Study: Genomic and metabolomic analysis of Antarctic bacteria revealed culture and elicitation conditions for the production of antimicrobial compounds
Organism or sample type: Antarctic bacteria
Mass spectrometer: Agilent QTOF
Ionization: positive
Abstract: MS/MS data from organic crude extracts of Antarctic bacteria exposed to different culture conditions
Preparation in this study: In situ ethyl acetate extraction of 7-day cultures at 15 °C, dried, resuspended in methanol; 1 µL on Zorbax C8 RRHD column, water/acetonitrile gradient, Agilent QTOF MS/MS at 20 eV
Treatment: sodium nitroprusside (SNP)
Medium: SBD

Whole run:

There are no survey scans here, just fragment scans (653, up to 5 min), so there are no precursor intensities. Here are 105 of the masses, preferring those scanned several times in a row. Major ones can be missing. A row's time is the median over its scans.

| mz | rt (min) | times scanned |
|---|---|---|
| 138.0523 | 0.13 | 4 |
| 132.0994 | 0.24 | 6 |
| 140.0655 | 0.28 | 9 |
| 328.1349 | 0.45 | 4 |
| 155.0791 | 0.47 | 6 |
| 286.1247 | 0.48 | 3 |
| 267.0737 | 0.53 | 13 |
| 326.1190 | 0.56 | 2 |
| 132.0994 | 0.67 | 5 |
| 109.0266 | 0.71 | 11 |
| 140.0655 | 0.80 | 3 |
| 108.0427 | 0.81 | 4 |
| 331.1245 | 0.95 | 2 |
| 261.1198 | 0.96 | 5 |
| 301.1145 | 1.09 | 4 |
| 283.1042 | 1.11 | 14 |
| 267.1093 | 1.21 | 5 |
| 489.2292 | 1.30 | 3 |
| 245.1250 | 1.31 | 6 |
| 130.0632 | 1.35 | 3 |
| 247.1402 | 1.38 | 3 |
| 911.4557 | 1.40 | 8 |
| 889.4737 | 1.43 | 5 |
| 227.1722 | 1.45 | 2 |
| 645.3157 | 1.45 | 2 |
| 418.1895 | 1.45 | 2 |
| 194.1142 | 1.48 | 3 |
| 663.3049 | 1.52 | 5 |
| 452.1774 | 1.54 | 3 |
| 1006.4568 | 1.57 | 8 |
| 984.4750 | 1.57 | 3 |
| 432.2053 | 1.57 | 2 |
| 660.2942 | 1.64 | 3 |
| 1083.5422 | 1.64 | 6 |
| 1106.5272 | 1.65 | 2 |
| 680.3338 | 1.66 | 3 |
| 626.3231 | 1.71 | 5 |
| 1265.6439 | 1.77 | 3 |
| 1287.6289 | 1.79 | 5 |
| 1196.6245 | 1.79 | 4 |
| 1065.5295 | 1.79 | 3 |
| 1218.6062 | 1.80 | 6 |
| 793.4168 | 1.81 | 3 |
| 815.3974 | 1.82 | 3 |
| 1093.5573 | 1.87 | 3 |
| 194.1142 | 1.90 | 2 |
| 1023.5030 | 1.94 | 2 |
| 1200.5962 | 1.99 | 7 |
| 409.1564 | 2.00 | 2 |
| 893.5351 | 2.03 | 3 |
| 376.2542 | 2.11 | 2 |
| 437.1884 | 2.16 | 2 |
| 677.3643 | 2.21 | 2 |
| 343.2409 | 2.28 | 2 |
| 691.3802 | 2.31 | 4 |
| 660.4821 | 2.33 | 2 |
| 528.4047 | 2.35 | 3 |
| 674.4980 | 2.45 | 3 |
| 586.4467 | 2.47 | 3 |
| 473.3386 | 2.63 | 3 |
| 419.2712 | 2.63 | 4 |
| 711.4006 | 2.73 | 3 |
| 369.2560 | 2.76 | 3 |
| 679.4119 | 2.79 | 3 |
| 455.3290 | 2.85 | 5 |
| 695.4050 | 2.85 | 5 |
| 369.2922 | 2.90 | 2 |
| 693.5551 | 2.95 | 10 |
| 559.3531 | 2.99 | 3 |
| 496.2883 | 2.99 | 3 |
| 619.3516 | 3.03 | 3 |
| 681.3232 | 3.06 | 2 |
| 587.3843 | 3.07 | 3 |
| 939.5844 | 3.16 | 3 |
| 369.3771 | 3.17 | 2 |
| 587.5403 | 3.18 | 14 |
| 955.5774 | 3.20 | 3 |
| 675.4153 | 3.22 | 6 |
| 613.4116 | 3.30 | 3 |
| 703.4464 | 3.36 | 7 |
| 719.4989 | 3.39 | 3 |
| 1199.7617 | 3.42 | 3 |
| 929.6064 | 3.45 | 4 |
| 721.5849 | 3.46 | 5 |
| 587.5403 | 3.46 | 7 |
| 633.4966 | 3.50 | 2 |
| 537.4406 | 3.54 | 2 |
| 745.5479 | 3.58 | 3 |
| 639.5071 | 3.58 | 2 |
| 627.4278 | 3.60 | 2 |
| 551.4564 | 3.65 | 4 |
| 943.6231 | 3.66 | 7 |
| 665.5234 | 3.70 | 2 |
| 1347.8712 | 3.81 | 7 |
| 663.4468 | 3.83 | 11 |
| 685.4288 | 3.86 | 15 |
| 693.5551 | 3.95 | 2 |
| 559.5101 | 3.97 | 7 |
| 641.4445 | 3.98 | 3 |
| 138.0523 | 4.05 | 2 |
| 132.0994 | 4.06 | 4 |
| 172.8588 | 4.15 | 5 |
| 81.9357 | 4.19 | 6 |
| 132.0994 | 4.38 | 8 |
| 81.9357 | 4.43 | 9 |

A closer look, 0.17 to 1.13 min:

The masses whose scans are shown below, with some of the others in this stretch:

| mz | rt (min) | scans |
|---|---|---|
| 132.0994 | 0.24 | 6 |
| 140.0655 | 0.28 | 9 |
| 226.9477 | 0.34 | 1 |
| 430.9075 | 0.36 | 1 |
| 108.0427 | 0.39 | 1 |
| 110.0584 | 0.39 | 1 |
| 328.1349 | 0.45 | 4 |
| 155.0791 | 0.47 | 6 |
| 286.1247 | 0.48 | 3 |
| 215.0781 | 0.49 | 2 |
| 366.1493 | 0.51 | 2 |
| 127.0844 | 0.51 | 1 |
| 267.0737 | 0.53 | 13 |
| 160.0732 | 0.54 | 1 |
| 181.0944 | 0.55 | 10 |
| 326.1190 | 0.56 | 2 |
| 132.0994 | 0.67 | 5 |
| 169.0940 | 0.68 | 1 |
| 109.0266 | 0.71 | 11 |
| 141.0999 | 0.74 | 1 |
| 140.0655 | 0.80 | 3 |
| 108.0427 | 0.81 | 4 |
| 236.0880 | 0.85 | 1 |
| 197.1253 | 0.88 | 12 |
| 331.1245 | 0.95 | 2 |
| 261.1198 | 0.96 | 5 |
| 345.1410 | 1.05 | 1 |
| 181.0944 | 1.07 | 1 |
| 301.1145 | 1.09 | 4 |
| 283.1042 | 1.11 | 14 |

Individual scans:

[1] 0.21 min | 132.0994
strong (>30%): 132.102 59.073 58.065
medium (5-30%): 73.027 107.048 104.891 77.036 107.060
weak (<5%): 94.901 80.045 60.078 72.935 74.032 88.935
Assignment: Precursor loses C3H9N to 73.027. By mass alone: 73.027 C3H5O2+, 58.065 C3H8N+.

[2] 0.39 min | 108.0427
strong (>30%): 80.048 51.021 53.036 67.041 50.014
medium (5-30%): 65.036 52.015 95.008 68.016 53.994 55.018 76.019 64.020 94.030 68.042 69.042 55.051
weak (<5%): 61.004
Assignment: Precursor loses CO to 80.048, HNCO to 65.036. By mass alone: 64.020 C4H2N+, 55.018 C3H3O+.

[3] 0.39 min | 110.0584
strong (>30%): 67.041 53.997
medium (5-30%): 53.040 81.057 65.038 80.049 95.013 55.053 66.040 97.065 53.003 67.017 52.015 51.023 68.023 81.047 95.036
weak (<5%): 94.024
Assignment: C6H8NO+; most likely C6H7NO as [M+H]+. No structure assigned. Class: Pyridines and derivatives. This scan alone may not settle the call.
Peak assignments: 51.023 = C4H3+ (C2H5NO lost); 53.003 = C3HO+ (C3H7N lost); 53.997 = C2NO+ (C4H8 lost); 55.053 = C4H7+ (C2HNO lost); 65.038 = C5H5+ (CH3NO lost); 67.017 = C4H3O+ (C2H5N lost); 80.049 = C5H6N+ (CH2O lost)
Structure candidates for C6H7NO [M+H]+, most likely first: 6-Methyl-3-hydroxypyridine, Cc1ccc(O)cn1 32%; other 68%

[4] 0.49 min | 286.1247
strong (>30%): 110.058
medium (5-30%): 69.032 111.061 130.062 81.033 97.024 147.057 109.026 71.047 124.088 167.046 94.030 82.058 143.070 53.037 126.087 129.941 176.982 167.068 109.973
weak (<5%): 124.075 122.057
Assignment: The ion is C13H20NO6+. This scan alone may not settle the call.

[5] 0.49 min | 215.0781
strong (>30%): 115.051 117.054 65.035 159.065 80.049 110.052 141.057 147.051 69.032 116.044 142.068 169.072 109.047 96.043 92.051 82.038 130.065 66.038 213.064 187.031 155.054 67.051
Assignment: Precursor loses CH2O2 to 169.072. By mass alone: 82.038 C3H4N3+.

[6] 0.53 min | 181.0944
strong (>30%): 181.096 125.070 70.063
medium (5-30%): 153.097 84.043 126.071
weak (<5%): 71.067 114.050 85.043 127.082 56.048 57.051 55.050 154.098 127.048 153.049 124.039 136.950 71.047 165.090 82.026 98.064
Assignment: By mass alone: 70.063 C4H8N+, 56.048 C3H6N+. Often a marker: 70.063 (proline immonium); isomers are possible.

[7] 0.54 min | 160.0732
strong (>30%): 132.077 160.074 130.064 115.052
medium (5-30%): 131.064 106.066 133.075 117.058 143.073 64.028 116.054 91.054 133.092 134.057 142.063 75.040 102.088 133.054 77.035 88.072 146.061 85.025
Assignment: Best ion formula, uncertain: C8H11NNaO+. This scan alone may not settle the call.
Peak assignments: 91.054 = C7H7+ (CH4NNaO lost); 106.066 = C7H8N+ (CH3NaO lost); 130.064 = C7H9NNa+ (CH2O lost); 132.077 = C7H11NNa+ (CO lost); 134.057 = C6H9NNaO+ (C2H2 lost); 142.063 = C8H9NNa+ (H2O lost); 160.074 = C8H11NNaO+ (precursor)

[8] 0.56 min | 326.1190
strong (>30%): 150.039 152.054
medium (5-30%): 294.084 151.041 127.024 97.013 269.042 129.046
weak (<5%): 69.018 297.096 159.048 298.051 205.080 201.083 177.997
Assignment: Best ion formula, uncertain: C15H20NO7+. This scan alone may not settle the call.
Peak assignments: 150.039 = C4H8NO5+; 152.054 = C4H10NO5+; 297.096 = C14H17O7+ (CH3N lost)

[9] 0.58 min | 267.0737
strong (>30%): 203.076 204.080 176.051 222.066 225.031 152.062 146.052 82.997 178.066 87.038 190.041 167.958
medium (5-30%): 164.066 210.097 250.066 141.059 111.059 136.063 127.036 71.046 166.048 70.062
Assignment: Best ion formula, uncertain: C10H16N2NaO3S+. This scan alone may not settle the call.
Peak assignments: 127.036 = C4H8NaO3+; 164.066 = C7H11NNaO2+; 178.066 = C8H13NNaS+ (C2H3NO3 lost); 203.076 = C9H12N2NaO2+ (CH4OS lost); 225.031 = C7H10N2NaO3S+ (C3H6 lost)
Structure candidates for C10H16N2O3S [M+Na]+, most likely first: Cyclo(L-Pro-OMet), C[S+]([O-])CCC1NC(=O)C2CCCN2C1=O 22%; other 78%

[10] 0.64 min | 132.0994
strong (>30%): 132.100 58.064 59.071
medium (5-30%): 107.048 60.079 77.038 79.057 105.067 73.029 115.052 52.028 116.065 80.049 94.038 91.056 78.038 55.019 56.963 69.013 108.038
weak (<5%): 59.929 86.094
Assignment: By mass alone: 60.079 C3H10N+, 58.064 C3H8N+.

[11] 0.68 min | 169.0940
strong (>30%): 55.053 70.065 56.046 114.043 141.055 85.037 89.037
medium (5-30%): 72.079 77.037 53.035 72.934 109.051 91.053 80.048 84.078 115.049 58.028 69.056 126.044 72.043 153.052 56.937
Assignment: By mass alone: 72.043 C3H6NO+, 70.065 C4H8N+, 58.028 C2H4NO+, 55.053 C4H7+. Often a marker: 70.065 (proline immonium); isomers are possible.

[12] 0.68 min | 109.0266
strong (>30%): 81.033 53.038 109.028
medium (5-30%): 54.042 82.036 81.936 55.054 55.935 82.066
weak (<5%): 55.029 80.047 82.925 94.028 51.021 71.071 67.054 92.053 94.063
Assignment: C6H5O2+; most likely C6H4O2 as [M+H]+. No structure assigned.
Peak assignments: 53.038 = C4H5+ (C2O2 lost); 81.033 = C5H5O+ (CO lost); 109.028 = C6H5O2+ (precursor)

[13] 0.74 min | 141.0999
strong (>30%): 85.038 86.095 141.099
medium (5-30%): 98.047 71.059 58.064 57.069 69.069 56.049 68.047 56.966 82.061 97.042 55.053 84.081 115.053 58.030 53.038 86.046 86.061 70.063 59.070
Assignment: Precursor loses C4H8 to 85.038. By mass alone: 86.095 C5H12N+, 71.059 C3H7N2+, 69.069 C5H9+, 58.064 C3H8N+, 57.069 C4H9+, 56.049 C3H6N+, 55.053 C4H7+. Often a marker: 86.095 (leucine or isoleucine immonium); isomers are possible.

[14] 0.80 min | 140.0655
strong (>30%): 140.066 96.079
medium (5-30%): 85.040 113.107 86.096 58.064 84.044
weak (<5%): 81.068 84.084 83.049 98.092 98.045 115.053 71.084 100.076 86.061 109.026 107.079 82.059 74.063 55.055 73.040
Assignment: By mass alone: 58.064 C3H8N+.

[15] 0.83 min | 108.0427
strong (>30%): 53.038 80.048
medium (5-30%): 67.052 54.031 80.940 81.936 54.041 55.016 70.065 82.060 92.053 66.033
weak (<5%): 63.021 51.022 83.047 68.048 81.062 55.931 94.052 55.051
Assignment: Precursor loses CO to 80.048. By mass alone: 55.016 C3H3O+.

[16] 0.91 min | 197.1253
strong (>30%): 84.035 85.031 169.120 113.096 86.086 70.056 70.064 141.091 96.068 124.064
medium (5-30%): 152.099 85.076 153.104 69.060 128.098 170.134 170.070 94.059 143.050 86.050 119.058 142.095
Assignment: By mass alone: 85.076 C4H9N2+, 70.064 C4H8N+. Often a marker: 70.064 (proline immonium); isomers are possible.

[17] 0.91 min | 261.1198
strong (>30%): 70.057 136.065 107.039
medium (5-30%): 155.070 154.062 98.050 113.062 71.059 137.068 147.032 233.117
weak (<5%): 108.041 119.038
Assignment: The ion is C14H17N2O3+. This scan alone may not settle the call. Much of the strong signal is not assigned to this ion.

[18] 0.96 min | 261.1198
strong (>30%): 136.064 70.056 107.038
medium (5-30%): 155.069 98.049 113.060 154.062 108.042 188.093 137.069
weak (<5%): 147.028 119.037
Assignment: The ion is C14H17N2O3+. This scan alone may not settle the call.

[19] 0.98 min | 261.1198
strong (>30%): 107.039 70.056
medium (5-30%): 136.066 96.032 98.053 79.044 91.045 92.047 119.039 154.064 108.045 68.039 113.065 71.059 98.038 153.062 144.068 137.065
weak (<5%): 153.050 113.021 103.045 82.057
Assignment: The ion is C14H17N2O3+. This scan alone may not settle the call. Much of the strong signal is not assigned to this ion.

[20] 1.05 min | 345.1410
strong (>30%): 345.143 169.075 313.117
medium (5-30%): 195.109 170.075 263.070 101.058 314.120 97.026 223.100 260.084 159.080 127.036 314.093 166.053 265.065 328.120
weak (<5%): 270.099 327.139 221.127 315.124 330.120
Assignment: C18H21N2O5+; most likely C18H20N2O5 as [M+H]+. No structure assigned. This scan alone may not settle the call.
Peak assignments: 101.058 = C5H9O2+; 159.080 = C11H11O+; 169.075 = C11H9N2+; 221.127 = C12H17N2O2+; 263.070 = C17H11O3+; 313.117 = C17H17N2O4+ (CH4O lost); 328.120 = C18H18NO5+ (NH3 lost); 345.143 = C18H21N2O5+ (precursor)

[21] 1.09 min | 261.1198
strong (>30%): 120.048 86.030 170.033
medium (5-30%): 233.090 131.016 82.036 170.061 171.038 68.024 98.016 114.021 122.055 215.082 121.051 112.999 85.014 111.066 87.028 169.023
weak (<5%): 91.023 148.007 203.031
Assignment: Best ion formula, uncertain: C14H17N2O3+. This scan alone may not settle the call. Much of the strong signal is not assigned to this ion.

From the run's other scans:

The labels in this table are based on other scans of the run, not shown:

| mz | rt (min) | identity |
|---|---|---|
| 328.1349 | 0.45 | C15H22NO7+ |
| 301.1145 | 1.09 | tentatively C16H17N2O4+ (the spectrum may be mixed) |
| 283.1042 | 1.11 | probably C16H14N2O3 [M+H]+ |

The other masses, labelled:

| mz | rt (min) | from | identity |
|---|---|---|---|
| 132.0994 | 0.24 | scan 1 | no label |
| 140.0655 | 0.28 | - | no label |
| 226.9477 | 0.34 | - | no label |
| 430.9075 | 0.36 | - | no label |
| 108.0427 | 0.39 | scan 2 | no label |
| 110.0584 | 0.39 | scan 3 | probably C6H7NO [M+H]+ |
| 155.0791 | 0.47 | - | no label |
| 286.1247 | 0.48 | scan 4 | probably C13H20NO6+ |
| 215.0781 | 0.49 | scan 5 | no label |
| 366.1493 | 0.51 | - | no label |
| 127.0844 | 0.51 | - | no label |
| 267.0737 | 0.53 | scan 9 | tentatively C10H16N2NaO3S+ |
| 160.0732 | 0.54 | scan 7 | tentatively C8H11NNaO+ |
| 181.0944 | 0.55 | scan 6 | no label |
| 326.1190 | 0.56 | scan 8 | tentatively C15H20NO7+ |
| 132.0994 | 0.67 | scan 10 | no label |
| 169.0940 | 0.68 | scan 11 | no label |
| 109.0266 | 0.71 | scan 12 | probably C6H4O2 [M+H]+ |
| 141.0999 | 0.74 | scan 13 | no label |
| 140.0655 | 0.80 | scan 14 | no label |
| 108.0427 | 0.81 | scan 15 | no label |
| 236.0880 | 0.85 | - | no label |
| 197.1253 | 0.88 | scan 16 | no label |
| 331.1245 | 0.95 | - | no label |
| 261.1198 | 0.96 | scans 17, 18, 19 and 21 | probably C14H17N2O3+ (the spectrum may be mixed) |
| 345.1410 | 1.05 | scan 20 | probably C18H20N2O5 [M+H]+ |
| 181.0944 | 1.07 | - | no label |